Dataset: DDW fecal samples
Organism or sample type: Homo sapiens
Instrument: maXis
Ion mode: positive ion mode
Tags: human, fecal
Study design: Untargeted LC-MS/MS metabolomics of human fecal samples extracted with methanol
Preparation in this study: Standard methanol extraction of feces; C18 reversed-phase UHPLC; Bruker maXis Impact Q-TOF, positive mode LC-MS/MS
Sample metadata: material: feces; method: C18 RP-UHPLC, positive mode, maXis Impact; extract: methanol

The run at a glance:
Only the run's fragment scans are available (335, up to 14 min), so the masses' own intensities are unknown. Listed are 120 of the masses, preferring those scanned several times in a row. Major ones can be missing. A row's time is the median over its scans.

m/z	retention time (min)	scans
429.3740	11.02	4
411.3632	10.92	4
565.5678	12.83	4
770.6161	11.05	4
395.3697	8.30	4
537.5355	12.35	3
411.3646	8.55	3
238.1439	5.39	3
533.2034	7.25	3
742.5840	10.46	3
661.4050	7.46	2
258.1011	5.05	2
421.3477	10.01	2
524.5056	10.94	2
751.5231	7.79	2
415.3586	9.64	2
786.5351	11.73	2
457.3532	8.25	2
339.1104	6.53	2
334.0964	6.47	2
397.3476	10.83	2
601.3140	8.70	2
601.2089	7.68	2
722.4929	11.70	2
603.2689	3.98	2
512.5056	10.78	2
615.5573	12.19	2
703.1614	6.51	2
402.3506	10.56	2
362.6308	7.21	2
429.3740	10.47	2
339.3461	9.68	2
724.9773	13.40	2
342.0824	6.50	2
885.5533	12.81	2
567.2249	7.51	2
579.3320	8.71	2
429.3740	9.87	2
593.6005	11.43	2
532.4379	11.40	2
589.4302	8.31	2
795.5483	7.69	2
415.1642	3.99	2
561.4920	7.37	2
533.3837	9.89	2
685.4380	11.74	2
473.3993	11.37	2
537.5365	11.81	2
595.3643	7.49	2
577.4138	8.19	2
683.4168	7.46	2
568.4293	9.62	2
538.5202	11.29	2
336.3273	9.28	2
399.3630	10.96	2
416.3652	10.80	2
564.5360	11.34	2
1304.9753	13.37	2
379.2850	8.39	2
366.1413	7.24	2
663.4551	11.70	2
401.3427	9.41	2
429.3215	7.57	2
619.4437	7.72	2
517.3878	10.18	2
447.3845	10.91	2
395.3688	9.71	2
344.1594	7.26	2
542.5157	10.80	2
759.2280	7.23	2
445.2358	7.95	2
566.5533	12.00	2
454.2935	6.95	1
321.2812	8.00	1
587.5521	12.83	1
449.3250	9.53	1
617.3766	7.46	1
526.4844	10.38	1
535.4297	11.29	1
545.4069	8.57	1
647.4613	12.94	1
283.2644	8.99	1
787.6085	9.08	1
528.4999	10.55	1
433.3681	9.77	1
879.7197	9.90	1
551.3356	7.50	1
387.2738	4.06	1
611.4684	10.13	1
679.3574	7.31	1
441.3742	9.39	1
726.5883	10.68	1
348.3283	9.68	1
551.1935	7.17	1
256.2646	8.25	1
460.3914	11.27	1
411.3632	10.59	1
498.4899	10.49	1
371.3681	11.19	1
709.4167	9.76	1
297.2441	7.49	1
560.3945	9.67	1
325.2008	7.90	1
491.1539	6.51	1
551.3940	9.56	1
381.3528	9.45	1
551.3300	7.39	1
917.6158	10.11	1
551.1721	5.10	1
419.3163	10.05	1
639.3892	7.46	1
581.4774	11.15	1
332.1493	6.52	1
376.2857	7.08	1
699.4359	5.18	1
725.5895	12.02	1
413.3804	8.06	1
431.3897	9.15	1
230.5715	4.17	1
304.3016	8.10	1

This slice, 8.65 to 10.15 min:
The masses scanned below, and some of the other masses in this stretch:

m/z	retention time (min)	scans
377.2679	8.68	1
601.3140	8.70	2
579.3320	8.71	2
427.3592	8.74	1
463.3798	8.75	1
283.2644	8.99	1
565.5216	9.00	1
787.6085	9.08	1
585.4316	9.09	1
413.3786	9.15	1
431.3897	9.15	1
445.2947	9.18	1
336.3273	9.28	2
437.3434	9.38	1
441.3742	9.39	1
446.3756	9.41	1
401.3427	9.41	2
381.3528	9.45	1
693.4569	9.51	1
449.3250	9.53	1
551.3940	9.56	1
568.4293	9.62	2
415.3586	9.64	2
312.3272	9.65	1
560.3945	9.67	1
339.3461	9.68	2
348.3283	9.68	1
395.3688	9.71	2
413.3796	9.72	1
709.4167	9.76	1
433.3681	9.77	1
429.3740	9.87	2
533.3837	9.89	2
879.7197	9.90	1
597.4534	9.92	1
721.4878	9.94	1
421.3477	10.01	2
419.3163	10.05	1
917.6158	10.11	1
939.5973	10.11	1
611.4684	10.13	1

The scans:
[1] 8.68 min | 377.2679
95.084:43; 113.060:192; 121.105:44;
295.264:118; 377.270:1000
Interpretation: Tentative composition C21H38NaO4+.
Structure candidates for C21H38O4 [M+Na]+, most likely first:
  2-(2-methylprop-2-enoyloxy)ethyl pentadecanoate, C=C(C)C(=O)OCCOC(=O)CCCCCCCCCCCCCC 12%
  none of these 88%
Fragment ions:
  113.060: C6H9O2+
  295.264: C19H35O2+ (loss of C2H3NaO2)
  377.270: precursor

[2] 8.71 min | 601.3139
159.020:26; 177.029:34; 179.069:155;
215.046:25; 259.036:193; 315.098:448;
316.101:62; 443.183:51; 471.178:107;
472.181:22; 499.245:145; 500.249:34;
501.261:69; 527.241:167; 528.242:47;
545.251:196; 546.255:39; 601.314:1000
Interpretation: Likely formula C28H51O10P ([M+Na]+, ion C28H51NaO10P+).
Fragment ions:
  177.029: C4H11NaO4P+
  179.069: C8H12NaO3+
  443.183: C19H33NaO8P+
  471.178: C20H33NaO9P+
  527.241: C24H41NaO9P+ (loss of C4H10O)
  545.251: C24H43NaO10P+ (loss of C4H8)
  601.314: precursor

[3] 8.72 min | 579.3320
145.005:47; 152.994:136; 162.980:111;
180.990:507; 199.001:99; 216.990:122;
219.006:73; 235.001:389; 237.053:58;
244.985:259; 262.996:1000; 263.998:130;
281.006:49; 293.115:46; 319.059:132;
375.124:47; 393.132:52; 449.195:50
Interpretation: Comes out with scan 2, and together they fit one molecule, C28H51O10P, as [M+Na]+ there and [M+H]+ here. So this ion is probably C28H52O10P+.
Fragment ions:
  145.005: C5H6O3P+
  152.994: C3H6O5P+
  162.980: C4H4O5P+
  180.990: C4H6O6P+
  199.001: C4H8O7P+
  216.990: C7H6O6P+
  219.006: C7H8O6P+
  235.001: C7H8O7P+
  237.053: C8H14O6P+
  244.985: C8H6O7P+
  262.996: C8H8O8P+
  281.006: C8H10O9P+
  293.115: C12H22O6P+
  393.132: C16H26O9P+
  449.195: C20H34O9P+

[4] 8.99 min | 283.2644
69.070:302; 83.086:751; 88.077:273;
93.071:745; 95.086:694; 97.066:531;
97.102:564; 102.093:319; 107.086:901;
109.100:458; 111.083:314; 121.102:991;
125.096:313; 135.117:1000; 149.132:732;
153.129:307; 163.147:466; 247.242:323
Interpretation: Likely formula C18H34O2 ([M+H]+, ion C18H35O2+).
Fragment ions:
  69.070: C5H9+
  83.086: C6H11+
  95.086: C7H11+
  97.102: C7H13+
  107.086: C8H11+
  109.100: C8H13+
  121.102: C9H13+
  125.096: C8H13O+
  135.117: C10H15+
  149.132: C11H17+
  247.242: C18H31+ (loss of 2 H2O)

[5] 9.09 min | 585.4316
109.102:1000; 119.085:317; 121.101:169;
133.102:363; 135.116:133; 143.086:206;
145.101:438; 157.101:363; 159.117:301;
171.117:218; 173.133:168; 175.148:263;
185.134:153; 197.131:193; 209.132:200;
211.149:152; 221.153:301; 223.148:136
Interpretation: Likely formula C40H56O3 ([M+H]+, ion C40H57O3+).
Structure candidates for C40H56O3 [M+H]+, most likely first:
  Antheraxanthin, CC(C=CC=C(C)C=CC1=C(C)CC(O)CC1(C)C)=CC=CC=C(C)C=CC=C(C)C=CC12OC1(C)CC(O)CC2(C)C 24%
  capsanthin, CC(C=CC=C(C)C=CC(=O)C1(C)CC(O)CC1(C)C)=CC=CC=C(C)C=CC=C(C)C=CC1=C(C)CC(O)CC1(C)C 21%
  CC(=O)CCCC(C)(C)C(=O)C=CC(C)=CC=CC(C)=CC=CC=C(C)C=CC=C(C)C=CC12OC1(C)CCCC2(C)C 4%
  none of these 51%
Fragment ions:
  109.102: C8H13+
  119.085: C9H11+
  121.101: C9H13+
  133.102: C10H13+
  135.116: C10H15+
  143.086: C11H11+
  145.101: C11H13+
  157.101: C12H13+
  159.117: C12H15+
  171.117: C13H15+
  173.133: C13H17+
  175.148: C13H19+
  185.134: C14H17+
  209.132: C16H17+
  211.149: C16H19+
  221.153: C14H21O2+
  223.148: C17H19+

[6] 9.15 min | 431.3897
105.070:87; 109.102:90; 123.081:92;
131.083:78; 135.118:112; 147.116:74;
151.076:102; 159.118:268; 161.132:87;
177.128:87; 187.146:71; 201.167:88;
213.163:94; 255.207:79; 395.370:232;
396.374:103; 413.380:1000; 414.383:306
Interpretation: Likely formula C29H50O2 ([M+H]+, ion C29H51O2+).
Structure candidates for C29H50O2 [M+H]+, most likely first:
  Stigmast-4-ene-3,6-diol, CCC(CCC(C)C1CCC2C3CC(O)C4=CC(O)CCC4(C)C3CCC12C)C(C)C 22%
  CCC(CCC(C)C1CCC2C3C=CC4(O)CC(O)CCC4(C)C3CCC12C)C(C)C 7%
  CCC(CCC(C)C1CCC2C3CC4OC45CC(O)CCC5(C)C3CCC12C)C(C)C 4%
  CC(C)CCCC(C)C1CCC2C3CC=C4C(C)(C)C(O)C(O)CC4(C)C3CCC12C 3%
  none of these 64%
Fragment ions:
  105.070: C8H9+
  109.102: C8H13+
  123.081: C8H11O+
  135.118: C10H15+
  151.076: C9H11O2+
  159.118: C12H15+
  161.132: C12H17+
  177.128: C12H17O+
  213.163: C16H21+
  395.370: C29H47+ (loss of 2 H2O)
  413.380: C29H49O+ (loss of H2O)

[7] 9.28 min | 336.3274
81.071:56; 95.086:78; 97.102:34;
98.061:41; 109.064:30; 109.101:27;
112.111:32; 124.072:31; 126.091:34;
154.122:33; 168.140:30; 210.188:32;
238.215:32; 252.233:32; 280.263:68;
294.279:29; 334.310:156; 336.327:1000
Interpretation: Tentative composition C22H42NO+.
Fragment ions:
  81.071: C6H9+
  95.086: C7H11+
  97.102: C7H13+
  109.064: C7H9O+
  109.101: C8H13+
  112.111: C7H14N+
  126.091: C7H12NO+
  238.215: C15H28NO+ (loss of C7H14)
  252.233: C16H30NO+ (loss of C6H12)
  280.263: C18H34NO+ (loss of C4H8)
  294.279: C19H36NO+ (loss of C3H6)
  336.327: precursor

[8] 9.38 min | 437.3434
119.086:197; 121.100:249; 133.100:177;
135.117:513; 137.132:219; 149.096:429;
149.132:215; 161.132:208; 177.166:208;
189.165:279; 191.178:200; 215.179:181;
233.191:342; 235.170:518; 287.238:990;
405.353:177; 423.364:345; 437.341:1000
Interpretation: Ion formula C30H45O2+; adduct and structure open. This scan alone may not settle the call.
Fragment ions:
  119.086: C9H11+
  121.100: C9H13+
  133.100: C10H13+
  135.117: C10H15+
  149.096: C10H13O+
  149.132: C11H17+
  161.132: C12H17+
  189.165: C14H21+
  215.179: C16H23+
  233.191: C16H25O+
  235.170: C15H23O2+
  287.238: C20H31O+
  437.341: precursor

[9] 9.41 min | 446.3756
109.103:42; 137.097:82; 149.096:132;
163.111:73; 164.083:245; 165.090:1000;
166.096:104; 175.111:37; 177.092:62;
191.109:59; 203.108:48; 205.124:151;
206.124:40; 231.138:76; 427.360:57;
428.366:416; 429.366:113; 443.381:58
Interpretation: Losses from the precursor: H2O to 428.366. Tentative formulas, best first: C27H48N3O2+ 0.79; C25H53NO3P+ 0.19. Top candidate: [M+H]+ of C27H47N3O2. Assuming C27H48N3O2+: fragment formulas: 428.366 C27H46N3O+, 231.138 C15H19O2+, 205.124 C13H17O2+, 203.108 C13H15O2+, 177.092 C11H13O2+, 165.090 C10H13O2+, 163.111 C11H15O+, 149.096 C10H13O+, 137.097 C9H13O+.

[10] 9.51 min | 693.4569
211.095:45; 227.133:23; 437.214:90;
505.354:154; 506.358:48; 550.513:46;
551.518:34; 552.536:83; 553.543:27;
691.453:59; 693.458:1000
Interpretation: Ion formula C37H66NaO10+; adduct and structure open. This scan alone may not settle the call.

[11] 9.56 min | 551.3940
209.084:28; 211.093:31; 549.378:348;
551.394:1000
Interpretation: Tentative composition C30H56NaO7+.

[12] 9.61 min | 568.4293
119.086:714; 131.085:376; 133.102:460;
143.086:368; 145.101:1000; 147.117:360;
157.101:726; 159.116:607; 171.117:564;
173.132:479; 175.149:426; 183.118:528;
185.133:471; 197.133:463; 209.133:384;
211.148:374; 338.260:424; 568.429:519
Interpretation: By mass alone: 171.117 C13H15+, 159.116 C12H15+, 157.101 C12H13+, 147.117 C11H15+, 145.101 C11H13+, 143.086 C11H11+, 133.102 C10H13+, 119.086 C9H11+. Tentative formulas, best first: C36H59NO2P+ 0.10.

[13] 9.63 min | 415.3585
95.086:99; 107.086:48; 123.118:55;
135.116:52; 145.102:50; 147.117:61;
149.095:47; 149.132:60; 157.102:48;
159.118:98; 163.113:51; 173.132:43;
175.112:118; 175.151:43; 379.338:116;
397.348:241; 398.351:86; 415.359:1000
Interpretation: Likely formula C28H46O2 ([M+H]+, ion C28H47O2+). Class: Steroids and steroid derivatives.
Structure candidates for C28H46O2 [M+H]+, most likely first:
  7-Ketocampesterol, CC(C)C(C)CCC(C)C1CCC2C3C(=O)C=C4CC(O)CCC4(C)C3CCC12C 12%
  CC(C)C(C)CCC(C)C1CCC2C3C(C=O)=C4CC(O)CCC4(C)C3CCC12C 10%
  5a-Campestan-3,6-dion, CC(C)C(C)CCC(C)C1CCC2C3CC(=O)C4CC(=O)CCC4(C)C3CCC12C 4%
  CCC(CCCC1CCC2C3C(=O)C=C4CC(O)CCC4(C)C3CCC12C)C(C)C 4%
  CC(CCCC(C)(C)C)C1CCC2C3C(=O)C=C4CC(O)CCC4(C)C3CCC12C 3%
  none of these 67%
Fragment ions:
  95.086: C7H11+
  107.086: C8H11+
  123.118: C9H15+
  135.116: C10H15+
  145.102: C11H13+
  147.117: C11H15+
  149.095: C10H13O+
  149.132: C11H17+
  157.102: C12H13+
  163.113: C11H15O+
  173.132: C13H17+
  175.112: C12H15O+
  379.338: C28H43+ (loss of 2 H2O)
  397.348: C28H45O+ (loss of H2O)
  415.359: precursor

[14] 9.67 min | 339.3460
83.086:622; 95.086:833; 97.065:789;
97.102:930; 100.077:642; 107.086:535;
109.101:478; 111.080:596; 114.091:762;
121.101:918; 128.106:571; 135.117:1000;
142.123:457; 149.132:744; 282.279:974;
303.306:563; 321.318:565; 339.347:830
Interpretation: By mass alone: 135.117 C10H15+, 121.101 C9H13+, 109.101 C8H13+, 107.086 C8H11+, 100.077 C5H10NO+, 97.102 C7H13+, 95.086 C7H11+, 83.086 C6H11+.

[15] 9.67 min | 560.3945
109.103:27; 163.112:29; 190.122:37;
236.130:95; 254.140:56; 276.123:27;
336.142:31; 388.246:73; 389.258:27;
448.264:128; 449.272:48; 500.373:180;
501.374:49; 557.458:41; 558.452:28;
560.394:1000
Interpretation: Likely formula C31H55NO6 ([M+Na]+, ion C31H55NNaO6+).
Fragment ions:
  163.112: C11H15O+
  190.122: C12H16NO+
  236.130: C13H18NO3+
  254.140: C13H20NO4+
  276.123: C15H18NO4+
  336.142: C15H23NNaO6+
  388.246: C21H35NNaO4+
  560.394: precursor

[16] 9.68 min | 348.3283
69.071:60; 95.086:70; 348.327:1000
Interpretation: Tentative composition C23H42NO+. This scan alone may not settle the call.
Fragment ions:
  95.086: C7H11+
  348.327: precursor

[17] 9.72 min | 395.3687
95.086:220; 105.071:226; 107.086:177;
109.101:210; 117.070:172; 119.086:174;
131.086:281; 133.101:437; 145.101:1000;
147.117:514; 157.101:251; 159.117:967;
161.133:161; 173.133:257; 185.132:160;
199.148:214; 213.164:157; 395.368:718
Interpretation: Tentative composition C29H47+. Class: Steroids and steroid derivatives.
Structure candidates, most likely first:
  Ikshusterol, CCC(CCC(C)C1CCC2C3C(O)C=C4CC(O)CCC4(C)C3CCC12C)C(C)C as [M+H-2H2O]+ 19%
  Stigmast-4-ene-3,6-diol, CCC(CCC(C)C1CCC2C3CC(O)C4=CC(O)CCC4(C)C3CCC12C)C(C)C as [M+H-2H2O]+ 4%
  CCC(CCC(C)C1CCC2C3C=CC4=CC=CCC4(C)C3CCC12C)C(C)C as [M+H]+ 4%
  none of these 73%
Fragment ions:
  95.086: C7H11+
  105.071: C8H9+
  107.086: C8H11+
  109.101: C8H13+
  117.070: C9H9+
  119.086: C9H11+
  131.086: C10H11+
  133.101: C10H13+
  145.101: C11H13+
  147.117: C11H15+
  157.101: C12H13+
  159.117: C12H15+
  161.133: C12H17+
  173.133: C13H17+
  185.132: C14H17+
  199.148: C15H19+
  213.164: C16H21+
  395.368: precursor

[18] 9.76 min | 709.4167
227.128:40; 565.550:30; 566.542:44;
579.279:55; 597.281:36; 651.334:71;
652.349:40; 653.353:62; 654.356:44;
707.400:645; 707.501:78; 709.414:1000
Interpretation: Tentative formulas, best first: C38H61O12+ 0.23.

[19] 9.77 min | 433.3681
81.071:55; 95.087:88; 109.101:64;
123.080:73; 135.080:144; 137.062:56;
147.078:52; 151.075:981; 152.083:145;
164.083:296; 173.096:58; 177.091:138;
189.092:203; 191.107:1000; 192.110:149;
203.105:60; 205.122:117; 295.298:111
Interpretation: Tentative composition C28H49O3+. Class: Prenol lipids.
Structure candidates for C28H48O3 [M+H]+, most likely first:
  13'-Hydroxy-gamma-tocopherol, Cc1c(O)cc2c(c1C)OC(C)(CCCC(C)CCCC(C)CCCC(C)CO)CC2 10%
  Cc1c(O)cc2c(c1C)OC(C)(CCCC(C)CCCC(C)CCCC(C)C)C(O)C2 (in silico) 3%
  Cc1cc(O)c(C)c2c1OC(C)(CCCC(C)CCCC(C)CCCC(C)CO)CC2 (in silico) 3%
  none of these 84%
Fragment ions:
  109.101: C8H13+
  135.080: C9H11O+
  151.075: C9H11O2+
  152.083: C9H12O2+•
  164.083: C10H12O2+•
  173.096: C12H13O+
  177.091: C11H13O2+
  189.092: C12H13O2+
  191.107: C12H15O2+
  205.122: C13H17O2+
  295.298: C20H39O+

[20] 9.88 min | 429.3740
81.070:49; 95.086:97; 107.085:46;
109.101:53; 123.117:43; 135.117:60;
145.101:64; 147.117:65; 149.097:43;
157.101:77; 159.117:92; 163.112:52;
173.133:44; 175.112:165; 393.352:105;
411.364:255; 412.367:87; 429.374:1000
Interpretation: [M+H]+ of C29H48O2; a weak lead is CCC(CCC(C)C1CCC2C3C(=O)C=C4CC(O)CCC4(C)C3CCC12C)C(C)C or something close to it.
Structure candidates for C29H48O2 [M+H]+, most likely first:
  CCC(CCC(C)C1CCC2C3C(=O)C=C4CC(O)CCC4(C)C3CCC12C)C(C)C 24%
  6alpha-hydroxystigmast-4-en-3-one, CCC(CCC(C)C1CCC2C3CC(O)C4=CC(=O)CCC4(C)C3CCC12C)C(C)C 10%
  CCC(CCC(C)C1CCC2C3C(C=O)=C4CC(O)CCC4(C)C3CCC12C)C(C)C 5%
  none of these 61%
Fragment ions:
  81.070: C6H9+
  95.086: C7H11+
  107.085: C8H11+
  109.101: C8H13+
  123.117: C9H15+
  135.117: C10H15+
  145.101: C11H13+
  147.117: C11H15+
  149.097: C10H13O+
  157.101: C12H13+
  159.117: C12H15+
  163.112: C11H15O+
  173.133: C13H17+
  175.112: C12H15O+
  393.352: C29H45+ (loss of 2 H2O)
  411.364: C29H47O+ (loss of H2O)
  429.374: precursor

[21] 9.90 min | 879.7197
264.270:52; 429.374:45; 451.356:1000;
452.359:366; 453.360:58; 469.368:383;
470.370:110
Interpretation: Elutes with scan 20, and together they fit one molecule, C29H48O2, as [M+H]+ there and [2M+Na]+ here. The ion is then C58H96NaO4+.
Fragment ions:
  429.374: C29H49O2+

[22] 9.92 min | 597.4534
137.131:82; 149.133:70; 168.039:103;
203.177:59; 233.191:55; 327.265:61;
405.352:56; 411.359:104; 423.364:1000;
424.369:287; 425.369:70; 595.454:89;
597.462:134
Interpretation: Likely formula C38H60O5 ([M+H]+, ion C38H61O5+).
Structure candidates for C38H60O5 [M+H]+, most likely first:
  C=C(C)C1CCC2(C=O)CCC3(C)C(CCC4C5(C)CCC(OC(=O)CC(C)(C)CC(=O)OC)C(C)(C)C5CCC43C)C12 18%
  C=C(C)C1CCC2(CC=O)CCC3(C)C(CCC4C5(C)CCC(OC(=O)CC(C)(C)CC(=O)O)C(C)(C)C5CCC43C)C12 3%
  none of these 79%
Fragment ions:
  149.133: C11H17+
  233.191: C16H25O+
  405.352: C30H45+
  423.364: C30H47O+

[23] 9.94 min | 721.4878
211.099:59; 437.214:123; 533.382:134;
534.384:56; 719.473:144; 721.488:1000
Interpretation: Tentative composition C39H70NaO10+.

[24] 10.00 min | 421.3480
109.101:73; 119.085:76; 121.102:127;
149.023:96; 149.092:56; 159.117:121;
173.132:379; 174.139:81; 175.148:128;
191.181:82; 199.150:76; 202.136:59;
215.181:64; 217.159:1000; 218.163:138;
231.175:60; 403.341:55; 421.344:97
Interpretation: Ion formula C30H45O+; adduct and structure open.
Fragment ions:
  109.101: C8H13+
  119.085: C9H11+
  121.102: C9H13+
  159.117: C12H15+
  173.132: C13H17+
  175.148: C13H19+
  191.181: C14H23+
  199.150: C15H19+
  215.181: C16H23+
  217.159: C15H21O+
  231.175: C16H23O+
  421.344: precursor

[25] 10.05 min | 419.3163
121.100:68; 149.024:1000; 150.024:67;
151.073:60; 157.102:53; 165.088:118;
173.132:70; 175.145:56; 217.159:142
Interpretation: Likely formula C26H42O4 ([M+H]+, ion C26H43O4+).
Structure candidates for C26H42O4 [M+H]+, most likely first:
  Diisononyl phthalate, CC(C)CCCCCCOC(=O)c1ccccc1C(=O)OCCCCCCC(C)C 12%
  Octyl decyl phthalate, CCCCCCCCCCOC(=O)c1ccccc1C(=O)OCCCCCCCC 4%
  none of these 84%
Fragment ions:
  121.100: C9H13+
  149.024: C8H5O3+
  157.102: C12H13+
  173.132: C13H17+
  217.159: C15H21O+

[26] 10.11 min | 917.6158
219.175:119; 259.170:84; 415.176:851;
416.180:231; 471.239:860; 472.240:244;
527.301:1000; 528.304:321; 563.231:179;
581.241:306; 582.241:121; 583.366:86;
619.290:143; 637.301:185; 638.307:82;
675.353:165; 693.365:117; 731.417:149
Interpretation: [M+H]+ of C56H84O10; best candidate, uncertain: CC(C)(C)c1cc(CCC(=O)OCC(CO)(COC(=O)CCc2cc(C(C)(C)C)c(O)c(C(C)(C)C)c2)COC(=O)CCc2cc(C(C)(C)C)c(O)c(C(C)(C)C)c2)cc(C(C)(C)C)c1O. This scan alone may not settle the call.
Structure candidates for C56H84O10 [M+H]+, most likely first:
  CC(C)(C)c1cc(CCC(=O)OCC(CO)(COC(=O)CCc2cc(C(C)(C)C)c(O)c(C(C)(C)C)c2)COC(=O)CCc2cc(C(C)(C)C)c(O)c(C(C)(C)C)c2)cc(C(C)(C)C)c1O 60%
  none of these 40%
Fragment ions:
  219.175: C15H23O+
  259.170: C17H23O2+
  415.176: C23H27O7+
  471.239: C27H35O7+
  527.301: C31H43O7+
  563.231: C32H35O9+
  581.241: C32H37O10+
  583.366: C35H51O7+
  619.290: C36H43O9+
  637.301: C36H45O10+
  675.353: C40H51O9+
  693.365: C40H53O10+
  731.417: C44H59O9+

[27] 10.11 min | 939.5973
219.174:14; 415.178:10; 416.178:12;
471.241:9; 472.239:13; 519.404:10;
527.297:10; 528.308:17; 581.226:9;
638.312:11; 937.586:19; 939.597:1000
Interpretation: Appears at about the same time as scan 26, and the two masses fit one molecule, C56H84O10, as [M+H]+ there and [M+Na]+ here. The ion is then C56H84NaO10+.
Fragment ions:
  415.178: C23H27O7+
  471.241: C27H35O7+
  527.297: C29H44NaO7+
  939.597: precursor

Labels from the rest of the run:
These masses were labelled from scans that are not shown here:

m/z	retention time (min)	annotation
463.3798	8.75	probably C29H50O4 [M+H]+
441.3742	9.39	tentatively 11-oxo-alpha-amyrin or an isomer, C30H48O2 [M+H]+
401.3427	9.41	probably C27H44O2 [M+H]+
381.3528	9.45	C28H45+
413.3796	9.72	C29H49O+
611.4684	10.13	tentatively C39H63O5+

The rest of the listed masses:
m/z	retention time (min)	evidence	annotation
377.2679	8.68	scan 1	tentatively C21H38NaO4+
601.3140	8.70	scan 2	probably C28H51O10P [M+Na]+
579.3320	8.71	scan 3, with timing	probably [M+H]+ of the molecule that gives 601.3140 (C28H51O10P)
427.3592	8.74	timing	probably [M+H-2H2O]+ of the molecule that gives 463.3798 (C29H50O4)
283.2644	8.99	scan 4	probably C18H34O2 [M+H]+
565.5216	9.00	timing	probably [2M+H]+ of the molecule that gives 283.2644 (C18H34O2)
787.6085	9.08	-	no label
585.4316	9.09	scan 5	probably C40H56O3 [M+H]+
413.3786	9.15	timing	probably [M+H-H2O]+ of the molecule that gives 431.3897 (C29H50O2)
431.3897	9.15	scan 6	probably C29H50O2 [M+H]+
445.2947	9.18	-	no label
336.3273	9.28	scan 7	tentatively C22H42NO+
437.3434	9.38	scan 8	probably C30H45O2+
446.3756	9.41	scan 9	no label
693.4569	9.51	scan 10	probably C37H66NaO10+
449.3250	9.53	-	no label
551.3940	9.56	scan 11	tentatively C30H56NaO7+
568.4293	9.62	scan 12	no label
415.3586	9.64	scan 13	probably C28H46O2 [M+H]+
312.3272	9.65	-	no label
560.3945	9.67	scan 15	probably C31H55NO6 [M+Na]+
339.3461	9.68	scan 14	no label
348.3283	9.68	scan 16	tentatively C23H42NO+
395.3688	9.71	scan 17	tentatively C29H47+
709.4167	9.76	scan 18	no label
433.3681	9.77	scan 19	tentatively C28H49O3+
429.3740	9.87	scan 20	tentatively CCC(CCC(C)C1CCC2C3C(=O)C=C4CC(O)CCC4(C)C3CCC12C)C(C)C or an isomer, C29H48O2 [M+H]+
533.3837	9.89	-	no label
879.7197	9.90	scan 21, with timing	probably [2M+Na]+ of the molecule that gives 429.3740 (C29H48O2)
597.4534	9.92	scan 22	probably C38H60O5 [M+H]+
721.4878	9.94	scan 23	tentatively C39H70NaO10+
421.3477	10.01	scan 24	C30H45O+
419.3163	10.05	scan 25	probably C26H42O4 [M+H]+
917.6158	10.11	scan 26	tentatively CC(C)(C)c1cc(CCC(=O)OCC(CO)(COC(=O)CCc2cc(C(C)(C)C)c(O)c(C(C)(C)C)c2)COC(=O)CCc2cc(C(C)(C)C)c(O)c(C(C)(C)C)c2)cc(C(C)(C)C)c1O, C56H84O10 [M+H]+, usually a lab contaminant
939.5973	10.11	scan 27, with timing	probably [M+Na]+ of the molecule that gives 917.6158 (C56H84O10), usually a lab contaminant

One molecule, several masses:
- At 8.70 min, 2 masses probably come from one molecule, C28H51O10P: 601.3140 [M+Na]+ and 579.3320 [M+H]+.
- At 8.75 min, 2 masses probably come from one molecule, C29H50O4: 463.3798 [M+H]+ and 427.3592 [M+H-2H2O]+.
- At 8.99 min, 2 masses probably come from one molecule, C18H34O2: 283.2644 [M+H]+ and 565.5216 [2M+H]+.
- At 9.15 min, 2 masses probably come from one molecule, C29H50O2: 431.3897 [M+H]+ and 413.3786 [M+H-H2O]+.
- At 9.87 min, 2 masses probably come from one molecule, tentatively CCC(CCC(C)C1CCC2C3C(=O)C=C4CC(O)CCC4(C)C3CCC12C)C(C)C or an isomer (C29H48O2): 429.3740 [M+H]+ and 879.7197 [2M+Na]+.
- At 10.11 min, 2 masses probably come from one molecule, tentatively CC(C)(C)c1cc(CCC(=O)OCC(CO)(COC(=O)CCc2cc(C(C)(C)C)c(O)c(C(C)(C)C)c2)COC(=O)CCc2cc(C(C)(C)C)c(O)c(C(C)(C)C)c2)cc(C(C)(C)C)c1O (C56H84O10), usually a lab contaminant: 917.6158 [M+H]+ and 939.5973 [M+Na]+.